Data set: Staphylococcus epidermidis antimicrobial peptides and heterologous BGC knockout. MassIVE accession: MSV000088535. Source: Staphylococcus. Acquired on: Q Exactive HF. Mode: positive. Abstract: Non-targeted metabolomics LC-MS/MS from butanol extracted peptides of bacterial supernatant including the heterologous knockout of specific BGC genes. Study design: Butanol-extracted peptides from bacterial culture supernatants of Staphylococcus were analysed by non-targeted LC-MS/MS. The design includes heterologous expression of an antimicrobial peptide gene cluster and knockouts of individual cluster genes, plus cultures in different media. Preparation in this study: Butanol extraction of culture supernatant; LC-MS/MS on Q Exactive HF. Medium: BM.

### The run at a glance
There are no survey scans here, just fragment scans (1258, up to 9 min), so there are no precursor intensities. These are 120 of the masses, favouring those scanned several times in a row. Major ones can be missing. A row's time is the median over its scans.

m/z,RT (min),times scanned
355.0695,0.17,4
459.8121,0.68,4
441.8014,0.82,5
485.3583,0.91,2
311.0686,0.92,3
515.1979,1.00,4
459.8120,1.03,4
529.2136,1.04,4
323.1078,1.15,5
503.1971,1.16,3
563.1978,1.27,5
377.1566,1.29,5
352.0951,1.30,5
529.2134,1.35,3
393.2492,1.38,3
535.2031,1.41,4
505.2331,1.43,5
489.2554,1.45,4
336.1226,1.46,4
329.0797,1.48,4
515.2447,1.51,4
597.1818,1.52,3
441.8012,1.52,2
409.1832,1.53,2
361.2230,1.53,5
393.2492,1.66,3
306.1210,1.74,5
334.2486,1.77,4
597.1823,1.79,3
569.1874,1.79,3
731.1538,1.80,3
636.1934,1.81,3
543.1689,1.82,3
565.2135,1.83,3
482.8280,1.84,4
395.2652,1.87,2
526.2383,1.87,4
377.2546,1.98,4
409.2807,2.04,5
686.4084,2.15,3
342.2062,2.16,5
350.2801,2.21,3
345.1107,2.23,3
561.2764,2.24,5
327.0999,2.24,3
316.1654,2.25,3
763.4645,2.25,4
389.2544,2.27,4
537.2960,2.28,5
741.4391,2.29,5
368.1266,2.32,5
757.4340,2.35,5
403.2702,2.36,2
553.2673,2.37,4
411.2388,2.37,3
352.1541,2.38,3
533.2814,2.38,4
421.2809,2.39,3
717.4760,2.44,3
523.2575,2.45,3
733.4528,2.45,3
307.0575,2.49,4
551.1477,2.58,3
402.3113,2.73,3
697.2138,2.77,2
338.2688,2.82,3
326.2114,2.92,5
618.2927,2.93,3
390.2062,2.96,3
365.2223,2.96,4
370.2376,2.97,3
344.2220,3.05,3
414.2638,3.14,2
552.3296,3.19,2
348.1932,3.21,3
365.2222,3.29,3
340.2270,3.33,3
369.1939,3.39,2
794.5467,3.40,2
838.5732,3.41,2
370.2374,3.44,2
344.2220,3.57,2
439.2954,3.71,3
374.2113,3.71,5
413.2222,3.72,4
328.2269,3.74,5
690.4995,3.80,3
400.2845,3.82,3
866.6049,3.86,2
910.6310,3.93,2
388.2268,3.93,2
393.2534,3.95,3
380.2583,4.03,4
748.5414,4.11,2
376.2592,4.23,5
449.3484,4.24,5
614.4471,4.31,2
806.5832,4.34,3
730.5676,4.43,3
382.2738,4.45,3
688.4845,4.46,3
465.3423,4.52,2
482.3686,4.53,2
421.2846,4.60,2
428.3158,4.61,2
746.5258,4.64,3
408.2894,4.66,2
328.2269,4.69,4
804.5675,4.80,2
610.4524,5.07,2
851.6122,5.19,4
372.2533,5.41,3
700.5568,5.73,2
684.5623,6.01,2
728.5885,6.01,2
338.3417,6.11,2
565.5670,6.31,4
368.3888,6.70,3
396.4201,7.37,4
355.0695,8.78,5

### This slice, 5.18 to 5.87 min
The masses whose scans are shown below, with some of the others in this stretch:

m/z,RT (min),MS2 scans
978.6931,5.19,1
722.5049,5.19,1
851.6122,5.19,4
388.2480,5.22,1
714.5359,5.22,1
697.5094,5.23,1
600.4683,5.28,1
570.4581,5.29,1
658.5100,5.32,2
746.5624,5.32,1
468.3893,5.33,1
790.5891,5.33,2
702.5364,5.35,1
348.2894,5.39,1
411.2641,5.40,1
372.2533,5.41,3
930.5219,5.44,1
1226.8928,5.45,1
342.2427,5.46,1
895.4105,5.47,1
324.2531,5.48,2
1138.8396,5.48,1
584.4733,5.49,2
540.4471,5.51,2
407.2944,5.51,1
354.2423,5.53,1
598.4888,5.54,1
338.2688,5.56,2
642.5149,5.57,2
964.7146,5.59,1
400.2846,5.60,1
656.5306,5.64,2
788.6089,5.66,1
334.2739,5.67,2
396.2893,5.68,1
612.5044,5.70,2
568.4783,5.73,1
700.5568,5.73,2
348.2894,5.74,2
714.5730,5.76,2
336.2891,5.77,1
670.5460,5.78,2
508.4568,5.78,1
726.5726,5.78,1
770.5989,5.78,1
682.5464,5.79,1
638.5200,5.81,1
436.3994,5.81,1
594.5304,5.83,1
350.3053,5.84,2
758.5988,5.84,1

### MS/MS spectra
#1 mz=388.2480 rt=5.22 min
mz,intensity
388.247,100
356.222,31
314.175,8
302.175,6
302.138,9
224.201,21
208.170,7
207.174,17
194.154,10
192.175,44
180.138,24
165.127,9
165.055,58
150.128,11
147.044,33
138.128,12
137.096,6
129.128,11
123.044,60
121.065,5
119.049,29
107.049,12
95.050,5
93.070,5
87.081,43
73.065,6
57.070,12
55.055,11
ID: C23H34NO4+; most likely C23H33NO4 as [M+H]+. No structure assigned. Estimated probability 0.79.
Peak formulas, by exact mass: m/z 388.247 C23H34NO4+ (precursor) | m/z 314.175 C19H24NO3+ (C4H10O lost) | m/z 224.201 C14H26NO+ (C9H8O3 lost) | m/z 208.170 C13H22NO+ (C10H12O3 lost) | m/z 207.174 C14H23O+ (C9H11NO3 lost) | m/z 194.154 C12H20NO+ (C11H14O3 lost) | m/z 192.175 C13H22N+ (C10H12O4 lost) | m/z 180.138 C11H18NO+ | m/z 165.127 C11H17O+ | m/z 165.055 C9H9O3+ | m/z 150.128 C10H16N+ | m/z 147.044 C9H7O2+ | m/z 138.128 C9H16N+ | m/z 137.096 C9H13O+ | m/z 129.128 C8H17O+ | m/z 123.044 C7H7O2+ | m/z 121.065 C8H9O+ | m/z 119.049 C8H7O+ | m/z 107.049 C7H7O+ | m/z 95.050 C6H7O+ | m/z 93.070 C7H9+ | m/z 87.081 C5H11O+ | m/z 73.065 C4H9O+ | m/z 57.070 C4H9+ | m/z 55.055 C4H7+

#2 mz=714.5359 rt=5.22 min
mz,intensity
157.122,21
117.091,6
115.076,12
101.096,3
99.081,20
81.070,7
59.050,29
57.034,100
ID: Ion formula probably C36H76NO12+. Estimated probability 0.57.
Peak formulas, by exact mass: m/z 157.122 C9H17O2+ | m/z 117.091 C6H13O2+ | m/z 115.076 C6H11O2+ | m/z 99.081 C6H11O+ | m/z 81.070 C6H9+ | m/z 59.050 C3H7O+ | m/z 57.034 C3H5O+
Chance of each structure for C36H72O12 [M+NH4]+: 0.14 C=CCOCC(C)OCC(C)OCC(C)OCC(C)OCC(C)OCC(C)OCC(C)OCC(C)OCC(C)OCC(C)OCC(C)O (in silico) | 0.86 not listed

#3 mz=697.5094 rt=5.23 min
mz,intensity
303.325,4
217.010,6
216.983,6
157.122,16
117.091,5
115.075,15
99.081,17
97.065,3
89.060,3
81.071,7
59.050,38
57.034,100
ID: Ion formula probably C36H73O12+. Estimated probability 0.73.
Peak formulas, by exact mass: m/z 157.122 C9H17O2+ | m/z 117.091 C6H13O2+ | m/z 115.075 C6H11O2+ | m/z 99.081 C6H11O+ | m/z 81.071 C6H9+ | m/z 59.050 C3H7O+ | m/z 57.034 C3H5O+
Chance of each structure: 0.11 PPG (12), CC(O)COC(C)COC(C)COC(C)COC(C)COC(C)COC(C)COC(C)COC(C)COC(C)COC(C)COC(C)CO as [M+H-H2O]+ | 0.06 C=CCOCC(C)OCC(C)OCC(C)OCC(C)OCC(C)OCC(C)OCC(C)OCC(C)OCC(C)OCC(C)OCC(C)O as [M+H]+ (in silico) | 0.05 C=CCOC(C)COC(C)COC(C)COC(C)COC(C)COC(C)COC(C)COC(C)COC(C)COC(C)COC(C)CO as [M+H]+ (in silico) | 0.05 C=CCOCC(C)OCC(C)OCC(C)OCC(C)OCC(C)O as [2M+H]+ | 0.73 not listed

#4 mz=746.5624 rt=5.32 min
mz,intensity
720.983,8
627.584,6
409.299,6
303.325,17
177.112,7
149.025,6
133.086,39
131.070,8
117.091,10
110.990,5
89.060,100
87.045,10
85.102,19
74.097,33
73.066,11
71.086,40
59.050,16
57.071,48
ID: The ion is C37H80NO13+. Estimated probability 0.99. Class: Organooxygen compounds.
Peak formulas, by exact mass: m/z 177.112 C8H17O4+ | m/z 133.086 C6H13O3+ | m/z 131.070 C6H11O3+ | m/z 117.091 C6H13O2+ | m/z 89.060 C4H9O2+ | m/z 87.045 C4H7O2+ | m/z 85.102 C6H13+ | m/z 73.066 C4H9O+ | m/z 71.086 C5H11+ | m/z 59.050 C3H7O+ | m/z 57.071 C4H9+

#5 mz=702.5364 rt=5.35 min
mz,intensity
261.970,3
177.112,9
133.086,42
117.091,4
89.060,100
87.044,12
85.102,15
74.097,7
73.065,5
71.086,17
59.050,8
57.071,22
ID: C35H76NO12+; most likely C35H72O12 as [M+NH4]+. No structure assigned. Estimated probability 0.93. Class: Organooxygen compounds.
Peak formulas, by exact mass: m/z 177.112 C8H17O4+ | m/z 133.086 C6H13O3+ | m/z 89.060 C4H9O2+ | m/z 87.044 C4H7O2+ | m/z 85.102 C6H13+ | m/z 73.065 C4H9O+ | m/z 71.086 C5H11+ | m/z 59.050 C3H7O+ | m/z 57.071 C4H9+

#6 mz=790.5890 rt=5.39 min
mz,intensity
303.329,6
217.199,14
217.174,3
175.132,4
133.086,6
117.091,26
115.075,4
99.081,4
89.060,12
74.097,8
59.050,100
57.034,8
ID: C39H84NO14+; most likely C39H80O14 as [M+NH4]+. No structure assigned. Estimated probability 0.93. Class: Organooxygen compounds.
Peak formulas, by exact mass: m/z 133.086 C6H13O3+ | m/z 117.091 C6H13O2+ | m/z 115.075 C6H11O2+ | m/z 89.060 C4H9O2+ | m/z 59.050 C3H7O+ | m/z 57.034 C3H5O+
Chance of each structure for C39H80O14 [M+NH4]+: 0.52 CC(O)COC(C)COC(C)COC(C)COC(C)COC(C)COC(C)COC(C)COC(C)COC(C)COC(C)COC(C)COC(C)CO | 0.48 not listed

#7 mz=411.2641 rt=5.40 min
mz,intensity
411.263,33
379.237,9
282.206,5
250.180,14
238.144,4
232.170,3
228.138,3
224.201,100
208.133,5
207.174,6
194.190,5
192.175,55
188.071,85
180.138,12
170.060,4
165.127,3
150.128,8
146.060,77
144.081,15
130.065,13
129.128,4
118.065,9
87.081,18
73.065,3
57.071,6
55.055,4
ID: C25H35N2O3+; most likely C25H34N2O3 as [M+H]+. No structure assigned. Estimated probability 0.97.
Peak formulas, by exact mass: m/z 411.263 C25H35N2O3+ (precursor) | m/z 282.206 C16H28NO3+ (C9H7N lost) | m/z 250.180 C15H24NO2+ (C10H11NO lost) | m/z 224.201 C14H26NO+ (C11H9NO2 lost) | m/z 208.133 C12H18NO2+ | m/z 207.174 C14H23O+ | m/z 194.190 C13H24N+ | m/z 192.175 C13H22N+ | m/z 188.071 C11H10NO2+ | m/z 180.138 C11H18NO+ | m/z 170.060 C11H8NO+ | m/z 150.128 C10H16N+ | m/z 146.060 C9H8NO+ | m/z 144.081 C10H10N+ | m/z 130.065 C9H8N+ | m/z 129.128 C8H17O+ | m/z 118.065 C8H8N+ | m/z 87.081 C5H11O+ | m/z 57.071 C4H9+

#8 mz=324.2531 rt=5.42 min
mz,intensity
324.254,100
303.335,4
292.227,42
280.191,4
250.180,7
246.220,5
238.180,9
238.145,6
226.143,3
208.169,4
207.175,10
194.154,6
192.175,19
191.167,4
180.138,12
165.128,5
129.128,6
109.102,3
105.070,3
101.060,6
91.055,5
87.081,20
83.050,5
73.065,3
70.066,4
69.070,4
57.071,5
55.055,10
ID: The ion is C19H34NO3+. Estimated probability 1.00.
Peak formulas, by exact mass: m/z 324.254 C19H34NO3+ (precursor) | m/z 292.227 C18H30NO2+ (CH4O lost) | m/z 280.191 C16H26NO3+ (C3H8 lost) | m/z 250.180 C15H24NO2+ (C4H10O lost) | m/z 238.180 C14H24NO2+ (C5H10O lost) | m/z 238.145 C13H20NO3+ (C6H14 lost) | m/z 226.143 C12H20NO3+ (C7H14 lost) | m/z 208.169 C13H22NO+ (C6H12O2 lost) | m/z 207.175 C14H23O+ (C5H11NO2 lost) | m/z 194.154 C12H20NO+ (C7H14O2 lost) | m/z 192.175 C13H22N+ (C6H12O3 lost) | m/z 191.167 C13H21N+• | m/z 180.138 C11H18NO+ (C8H16O2 lost) | m/z 165.128 C11H17O+ (C8H17NO2 lost) | m/z 129.128 C8H17O+ (C11H17NO2 lost) | m/z 109.102 C8H13+ | m/z 105.070 C8H9+ | m/z 101.060 C5H9O2+ | m/z 91.055 C7H7+ | m/z 87.081 C5H11O+ | m/z 83.050 C5H7O+ | m/z 73.065 C4H9O+ | m/z 70.066 C4H8N+ | m/z 69.070 C5H9+ | m/z 57.071 C4H9+ | m/z 55.055 C4H7+

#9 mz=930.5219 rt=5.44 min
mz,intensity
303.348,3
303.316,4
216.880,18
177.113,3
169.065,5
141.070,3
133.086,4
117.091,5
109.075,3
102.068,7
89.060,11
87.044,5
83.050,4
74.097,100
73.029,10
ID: Fragments with one fitting formula: 89.060 C4H9O2+, 87.044 C4H7O2+, 74.097 C4H12N+, 73.029 C3H5O2+.

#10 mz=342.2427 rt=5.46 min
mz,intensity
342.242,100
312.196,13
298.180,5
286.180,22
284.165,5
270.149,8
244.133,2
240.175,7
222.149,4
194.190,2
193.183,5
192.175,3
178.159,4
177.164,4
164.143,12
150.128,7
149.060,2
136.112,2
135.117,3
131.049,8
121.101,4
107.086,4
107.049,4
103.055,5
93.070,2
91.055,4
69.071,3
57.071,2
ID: C22H32NO2+; most likely C22H31NO2 as [M+H]+. No structure assigned. Estimated probability 0.96. Class: Carboxylic acids and derivatives.
Peak formulas, by exact mass: m/z 342.242 C22H32NO2+ (precursor) | m/z 298.180 C19H24NO2+ (C3H8 lost) | m/z 286.180 C18H24NO2+ (C4H8 lost) | m/z 284.165 C18H22NO2+ (C4H10 lost) | m/z 270.149 C17H20NO2+ (C5H12 lost) | m/z 244.133 C15H18NO2+ (C7H14 lost) | m/z 240.175 C17H22N+ (C5H10O2 lost) | m/z 222.149 C13H20NO2+ (C9H12 lost) | m/z 194.190 C13H24N+ (C9H8O2 lost) | m/z 192.175 C13H22N+ (C9H10O2 lost) | m/z 178.159 C12H20N+ (C10H12O2 lost) | m/z 177.164 C13H21+ (C9H11NO2 lost) | m/z 164.143 C11H18N+ (C11H14O2 lost) | m/z 150.128 C10H16N+ (C12H16O2 lost) | m/z 149.060 C9H9O2+ (C13H23N lost) | m/z 136.112 C9H14N+ | m/z 135.117 C10H15+ | m/z 131.049 C9H7O+ | m/z 121.101 C9H13+ | m/z 107.086 C8H11+ | m/z 107.049 C7H7O+ | m/z 103.055 C8H7+ | m/z 93.070 C7H9+ | m/z 91.055 C7H7+ | m/z 69.071 C5H9+ | m/z 57.071 C4H9+

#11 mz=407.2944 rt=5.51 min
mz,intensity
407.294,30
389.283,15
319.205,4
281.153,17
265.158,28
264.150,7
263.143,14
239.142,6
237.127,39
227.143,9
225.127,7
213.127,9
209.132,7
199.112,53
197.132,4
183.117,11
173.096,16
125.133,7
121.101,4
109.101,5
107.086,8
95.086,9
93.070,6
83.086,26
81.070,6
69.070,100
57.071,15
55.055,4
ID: The ion is C28H39O2+. Estimated probability 0.97.
Peak formulas, by exact mass: m/z 407.294 C28H39O2+ (precursor) | m/z 263.143 C19H19O+ (C9H20O lost) | m/z 237.127 C17H17O+ (C11H22O lost) | m/z 227.143 C16H19O+ (C12H20O lost) | m/z 225.127 C16H17O+ (C12H22O lost) | m/z 213.127 C15H17O+ (C13H22O lost) | m/z 209.132 C16H17+ (C12H22O2 lost) | m/z 199.112 C14H15O+ | m/z 197.132 C15H17+ | m/z 183.117 C14H15+ | m/z 173.096 C12H13O+ | m/z 125.133 C9H17+ | m/z 121.101 C9H13+ | m/z 109.101 C8H13+ | m/z 107.086 C8H11+ | m/z 95.086 C7H11+ | m/z 93.070 C7H9+ | m/z 83.086 C6H11+ | m/z 81.070 C6H9+ | m/z 69.070 C5H9+ | m/z 57.071 C4H9+ | m/z 55.055 C4H7+

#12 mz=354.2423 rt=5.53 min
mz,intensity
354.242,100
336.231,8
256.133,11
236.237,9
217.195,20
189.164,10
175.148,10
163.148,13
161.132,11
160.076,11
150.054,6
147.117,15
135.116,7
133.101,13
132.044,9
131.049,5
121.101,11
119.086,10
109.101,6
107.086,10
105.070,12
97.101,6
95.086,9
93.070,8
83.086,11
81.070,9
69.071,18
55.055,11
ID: Candidate ion formulas, none certain: C23H32NO2+, score 0.90. If C23H32NO2+: fragment formulas: 256.133 C16H18NO2+, 217.195 C16H25+, 189.164 C14H21+, 175.148 C13H19+, 163.148 C12H19+, 161.132 C12H17+, 160.076 C10H10NO+, 147.117 C11H15+, 135.116 C10H15+, 133.101 C10H13+, 132.044 C8H6NO+, 131.049 C9H7O+, 121.101 C9H13+, 119.086 C9H11+, 109.101 C8H13+, 107.086 C8H11+, 105.070 C8H9+, 97.101 C7H13+, 95.086 C7H11+, 93.070 C7H9+, 83.086 C6H11+, 81.070 C6H9+, 69.071 C5H9+, 55.055 C4H7+.

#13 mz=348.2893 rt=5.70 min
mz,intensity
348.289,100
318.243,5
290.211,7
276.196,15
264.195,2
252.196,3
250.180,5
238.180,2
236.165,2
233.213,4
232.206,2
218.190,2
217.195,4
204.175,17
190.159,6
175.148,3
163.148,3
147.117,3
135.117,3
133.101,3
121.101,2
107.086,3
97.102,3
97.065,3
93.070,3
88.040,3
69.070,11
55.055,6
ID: The ion is C22H38NO2+. Estimated probability 0.99. Class: Carboxylic acids and derivatives.
Peak formulas, by exact mass: m/z 348.289 C22H38NO2+ (precursor) | m/z 318.243 C20H32NO2+ (C2H6 lost) | m/z 276.196 C17H26NO2+ (C5H12 lost) | m/z 252.196 C15H26NO2+ (C7H12 lost) | m/z 250.180 C15H24NO2+ (C7H14 lost) | m/z 238.180 C14H24NO2+ (C8H14 lost) | m/z 236.165 C14H22NO2+ (C8H16 lost) | m/z 233.213 C16H27N+• | m/z 218.190 C15H24N+ (C7H14O2 lost) | m/z 217.195 C16H25+ (C6H13NO2 lost) | m/z 204.175 C14H22N+ (C8H16O2 lost) | m/z 190.159 C13H20N+ (C9H18O2 lost) | m/z 175.148 C13H19+ (C9H19NO2 lost) | m/z 163.148 C12H19+ (C10H19NO2 lost) | m/z 147.117 C11H15+ | m/z 135.117 C10H15+ | m/z 133.101 C10H13+ | m/z 121.101 C9H13+ | m/z 107.086 C8H11+ | m/z 97.102 C7H13+ | m/z 97.065 C6H9O+ | m/z 93.070 C7H9+ | m/z 88.040 C3H6NO2+ | m/z 69.070 C5H9+ | m/z 55.055 C4H7+

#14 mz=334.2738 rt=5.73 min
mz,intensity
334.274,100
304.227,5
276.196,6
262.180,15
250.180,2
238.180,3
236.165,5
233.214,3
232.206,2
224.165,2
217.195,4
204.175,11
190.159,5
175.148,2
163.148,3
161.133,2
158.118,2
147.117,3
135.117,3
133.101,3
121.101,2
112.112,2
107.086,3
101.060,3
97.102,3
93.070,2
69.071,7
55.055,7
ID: The ion is C21H36NO2+. Estimated probability 0.98.
Peak formulas, by exact mass: m/z 334.274 C21H36NO2+ (precursor) | m/z 304.227 C19H30NO2+ (C2H6 lost) | m/z 276.196 C17H26NO2+ (C4H10 lost) | m/z 262.180 C16H24NO2+ (C5H12 lost) | m/z 250.180 C15H24NO2+ (C6H12 lost) | m/z 238.180 C14H24NO2+ (C7H12 lost) | m/z 236.165 C14H22NO2+ (C7H14 lost) | m/z 233.214 C16H27N+• | m/z 232.206 C16H26N+ (C5H10O2 lost) | m/z 224.165 C13H22NO2+ (C8H14 lost) | m/z 217.195 C16H25+ (C5H11NO2 lost) | m/z 204.175 C14H22N+ (C7H14O2 lost) | m/z 190.159 C13H20N+ (C8H16O2 lost) | m/z 175.148 C13H19+ (C8H17NO2 lost) | m/z 163.148 C12H19+ (C9H17NO2 lost) | m/z 161.133 C12H17+ (C9H19NO2 lost) | m/z 158.118 C8H16NO2+ (C13H20 lost) | m/z 147.117 C11H15+ (C10H21NO2 lost) | m/z 135.117 C10H15+ (C11H21NO2 lost) | m/z 133.101 C10H13+ | m/z 121.101 C9H13+ | m/z 112.112 C7H14N+ | m/z 107.086 C8H11+ | m/z 101.060 C5H9O2+ | m/z 97.102 C7H13+ | m/z 93.070 C7H9+ | m/z 69.071 C5H9+ | m/z 55.055 C4H7+

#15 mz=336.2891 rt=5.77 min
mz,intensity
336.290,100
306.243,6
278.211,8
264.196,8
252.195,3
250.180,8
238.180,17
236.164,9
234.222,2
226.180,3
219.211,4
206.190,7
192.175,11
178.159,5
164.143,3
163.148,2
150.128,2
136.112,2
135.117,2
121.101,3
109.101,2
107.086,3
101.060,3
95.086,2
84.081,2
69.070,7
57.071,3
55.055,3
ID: The ion is C21H38NO2+. Estimated probability 1.00.
Peak formulas, by exact mass: m/z 336.290 C21H38NO2+ (precursor) | m/z 306.243 C19H32NO2+ (C2H6 lost) | m/z 278.211 C17H28NO2+ (C4H10 lost) | m/z 264.196 C16H26NO2+ (C5H12 lost) | m/z 250.180 C15H24NO2+ (C6H14 lost) | m/z 238.180 C14H24NO2+ (C7H14 lost) | m/z 236.164 C14H22NO2+ (C7H16 lost) | m/z 234.222 C16H28N+ (C5H10O2 lost) | m/z 226.180 C13H24NO2+ (C8H14 lost) | m/z 219.211 C16H27+ (C5H11NO2 lost) | m/z 206.190 C14H24N+ (C7H14O2 lost) | m/z 192.175 C13H22N+ (C8H16O2 lost) | m/z 178.159 C12H20N+ (C9H18O2 lost) | m/z 164.143 C11H18N+ (C10H20O2 lost) | m/z 163.148 C12H19+ (C9H19NO2 lost) | m/z 150.128 C10H16N+ (C11H22O2 lost) | m/z 136.112 C9H14N+ | m/z 135.117 C10H15+ | m/z 121.101 C9H13+ | m/z 109.101 C8H13+ | m/z 107.086 C8H11+ | m/z 101.060 C5H9O2+ | m/z 95.086 C7H11+ | m/z 84.081 C5H10N+ | m/z 69.070 C5H9+ | m/z 57.071 C4H9+ | m/z 55.055 C4H7+

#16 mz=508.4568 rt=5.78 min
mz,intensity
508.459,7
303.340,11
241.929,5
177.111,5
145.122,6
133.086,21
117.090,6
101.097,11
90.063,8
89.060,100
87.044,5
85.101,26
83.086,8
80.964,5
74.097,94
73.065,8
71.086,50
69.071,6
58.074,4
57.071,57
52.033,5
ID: The ion is C28H62NO6+. Estimated probability 0.98. Class: Organooxygen compounds.
Peak formulas, by exact mass: m/z 508.459 C28H62NO6+ (precursor) | m/z 145.122 C8H17O2+ | m/z 117.090 C6H13O2+ | m/z 101.097 C6H13O+ | m/z 87.044 C4H7O2+ | m/z 85.101 C6H13+ | m/z 83.086 C6H11+ | m/z 73.065 C4H9O+ | m/z 71.086 C5H11+ | m/z 69.071 C5H9+ | m/z 57.071 C4H9+

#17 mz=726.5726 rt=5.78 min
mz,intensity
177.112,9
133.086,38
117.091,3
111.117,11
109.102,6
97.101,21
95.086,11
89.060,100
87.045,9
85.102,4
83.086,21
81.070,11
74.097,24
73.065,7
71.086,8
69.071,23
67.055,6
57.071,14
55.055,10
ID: The ion is C38H80NO11+. Estimated probability 0.99. Class: Organooxygen compounds.
Peak formulas, by exact mass: m/z 111.117 C8H15+ | m/z 109.102 C8H13+ | m/z 97.101 C7H13+ | m/z 95.086 C7H11+ | m/z 87.045 C4H7O2+ | m/z 85.102 C6H13+ | m/z 83.086 C6H11+ | m/z 81.070 C6H9+ | m/z 73.065 C4H9O+ | m/z 71.086 C5H11+ | m/z 69.071 C5H9+ | m/z 67.055 C5H7+ | m/z 57.071 C4H9+ | m/z 55.055 C4H7+

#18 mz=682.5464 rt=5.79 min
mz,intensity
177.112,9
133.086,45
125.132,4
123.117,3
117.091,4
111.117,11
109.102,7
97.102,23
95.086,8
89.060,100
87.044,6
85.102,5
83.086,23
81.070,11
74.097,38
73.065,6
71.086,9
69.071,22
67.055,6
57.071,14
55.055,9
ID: The ion is C36H76NO10+. Estimated probability 0.91. Class: Organooxygen compounds.
Peak formulas, by exact mass: m/z 125.132 C9H17+ | m/z 117.091 C6H13O2+ | m/z 111.117 C8H15+ | m/z 109.102 C8H13+ | m/z 97.102 C7H13+ | m/z 95.086 C7H11+ | m/z 87.044 C4H7O2+ | m/z 85.102 C6H13+ | m/z 83.086 C6H11+ | m/z 81.070 C6H9+ | m/z 73.065 C4H9O+ | m/z 71.086 C5H11+ | m/z 69.071 C5H9+ | m/z 67.055 C5H7+ | m/z 57.071 C4H9+ | m/z 55.055 C4H7+

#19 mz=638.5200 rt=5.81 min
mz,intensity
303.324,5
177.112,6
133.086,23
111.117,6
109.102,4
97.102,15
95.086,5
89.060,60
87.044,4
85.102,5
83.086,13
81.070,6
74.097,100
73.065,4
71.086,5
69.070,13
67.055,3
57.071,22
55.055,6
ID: The ion is C34H72NO9+. Estimated probability 0.97. Class: Organooxygen compounds.
Peak formulas, by exact mass: m/z 111.117 C8H15+ | m/z 109.102 C8H13+ | m/z 97.102 C7H13+ | m/z 95.086 C7H11+ | m/z 87.044 C4H7O2+ | m/z 85.102 C6H13+ | m/z 83.086 C6H11+ | m/z 81.070 C6H9+ | m/z 71.086 C5H11+ | m/z 69.070 C5H9+ | m/z 57.071 C4H9+ | m/z 55.055 C4H7+

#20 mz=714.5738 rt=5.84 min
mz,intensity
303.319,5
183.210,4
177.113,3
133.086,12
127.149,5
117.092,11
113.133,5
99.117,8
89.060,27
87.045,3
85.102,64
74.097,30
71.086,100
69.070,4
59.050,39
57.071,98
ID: The ion is C37H80NO11+. Estimated probability 0.99. Class: Organooxygen compounds.
Peak formulas, by exact mass: m/z 183.210 C13H27+ | m/z 127.149 C9H19+ | m/z 117.092 C6H13O2+ | m/z 113.133 C8H17+ | m/z 99.117 C7H15+ | m/z 85.102 C6H13+ | m/z 71.086 C5H11+ | m/z 59.050 C3H7O+ | m/z 57.071 C4H9+

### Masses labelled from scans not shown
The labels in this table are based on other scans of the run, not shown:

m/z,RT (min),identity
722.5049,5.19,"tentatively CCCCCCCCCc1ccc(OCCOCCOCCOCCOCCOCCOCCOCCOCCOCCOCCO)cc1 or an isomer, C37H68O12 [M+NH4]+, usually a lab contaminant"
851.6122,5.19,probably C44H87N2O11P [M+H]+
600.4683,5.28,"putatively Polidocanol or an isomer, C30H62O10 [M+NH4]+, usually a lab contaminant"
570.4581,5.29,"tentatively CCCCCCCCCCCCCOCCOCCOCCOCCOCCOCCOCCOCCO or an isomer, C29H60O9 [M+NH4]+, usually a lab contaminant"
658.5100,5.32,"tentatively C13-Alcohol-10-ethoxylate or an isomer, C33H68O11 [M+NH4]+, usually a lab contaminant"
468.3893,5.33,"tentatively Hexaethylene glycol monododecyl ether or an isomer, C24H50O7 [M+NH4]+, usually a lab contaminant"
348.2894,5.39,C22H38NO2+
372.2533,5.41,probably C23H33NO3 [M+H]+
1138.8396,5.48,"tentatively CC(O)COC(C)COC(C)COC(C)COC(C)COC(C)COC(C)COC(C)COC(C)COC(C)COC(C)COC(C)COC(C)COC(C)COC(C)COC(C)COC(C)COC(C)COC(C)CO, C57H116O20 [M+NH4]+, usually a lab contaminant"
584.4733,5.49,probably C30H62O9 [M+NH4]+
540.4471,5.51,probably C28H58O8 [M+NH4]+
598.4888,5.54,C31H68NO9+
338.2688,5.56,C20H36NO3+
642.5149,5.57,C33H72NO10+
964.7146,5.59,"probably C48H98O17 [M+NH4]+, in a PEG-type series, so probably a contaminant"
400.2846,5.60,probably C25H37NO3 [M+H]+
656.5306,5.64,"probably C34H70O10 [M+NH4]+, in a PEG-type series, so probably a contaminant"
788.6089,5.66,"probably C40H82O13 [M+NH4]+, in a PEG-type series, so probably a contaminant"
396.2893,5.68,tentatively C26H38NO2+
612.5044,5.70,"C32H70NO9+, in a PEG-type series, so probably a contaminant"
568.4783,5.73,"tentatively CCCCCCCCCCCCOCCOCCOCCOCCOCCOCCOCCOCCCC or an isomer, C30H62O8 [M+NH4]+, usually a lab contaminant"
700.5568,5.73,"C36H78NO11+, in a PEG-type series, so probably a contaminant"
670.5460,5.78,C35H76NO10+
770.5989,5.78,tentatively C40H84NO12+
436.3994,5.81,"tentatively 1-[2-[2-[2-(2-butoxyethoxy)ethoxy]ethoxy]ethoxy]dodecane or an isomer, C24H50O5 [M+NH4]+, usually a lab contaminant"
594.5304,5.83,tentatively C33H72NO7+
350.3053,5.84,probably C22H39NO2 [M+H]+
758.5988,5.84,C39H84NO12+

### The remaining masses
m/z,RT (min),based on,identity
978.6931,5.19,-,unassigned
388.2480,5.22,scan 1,probably C23H33NO4 [M+H]+
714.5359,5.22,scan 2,tentatively C36H76NO12+
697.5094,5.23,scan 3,tentatively C36H73O12+
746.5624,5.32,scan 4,C37H80NO13+
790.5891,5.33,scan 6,probably C39H80O14 [M+NH4]+
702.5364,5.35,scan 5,probably C35H72O12 [M+NH4]+
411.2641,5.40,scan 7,probably C25H34N2O3 [M+H]+
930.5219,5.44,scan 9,unassigned
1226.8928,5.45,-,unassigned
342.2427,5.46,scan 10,probably C22H31NO2 [M+H]+
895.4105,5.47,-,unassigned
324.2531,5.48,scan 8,C19H34NO3+
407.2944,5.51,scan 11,C28H39O2+
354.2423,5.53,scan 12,unassigned
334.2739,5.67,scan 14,C21H36NO2+
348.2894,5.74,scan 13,C22H38NO2+
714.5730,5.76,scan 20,C37H80NO11+
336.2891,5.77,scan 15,C21H38NO2+
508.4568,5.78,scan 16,C28H62NO6+
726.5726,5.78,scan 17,C38H80NO11+
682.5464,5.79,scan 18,C36H76NO10+
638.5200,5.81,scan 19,C34H72NO9+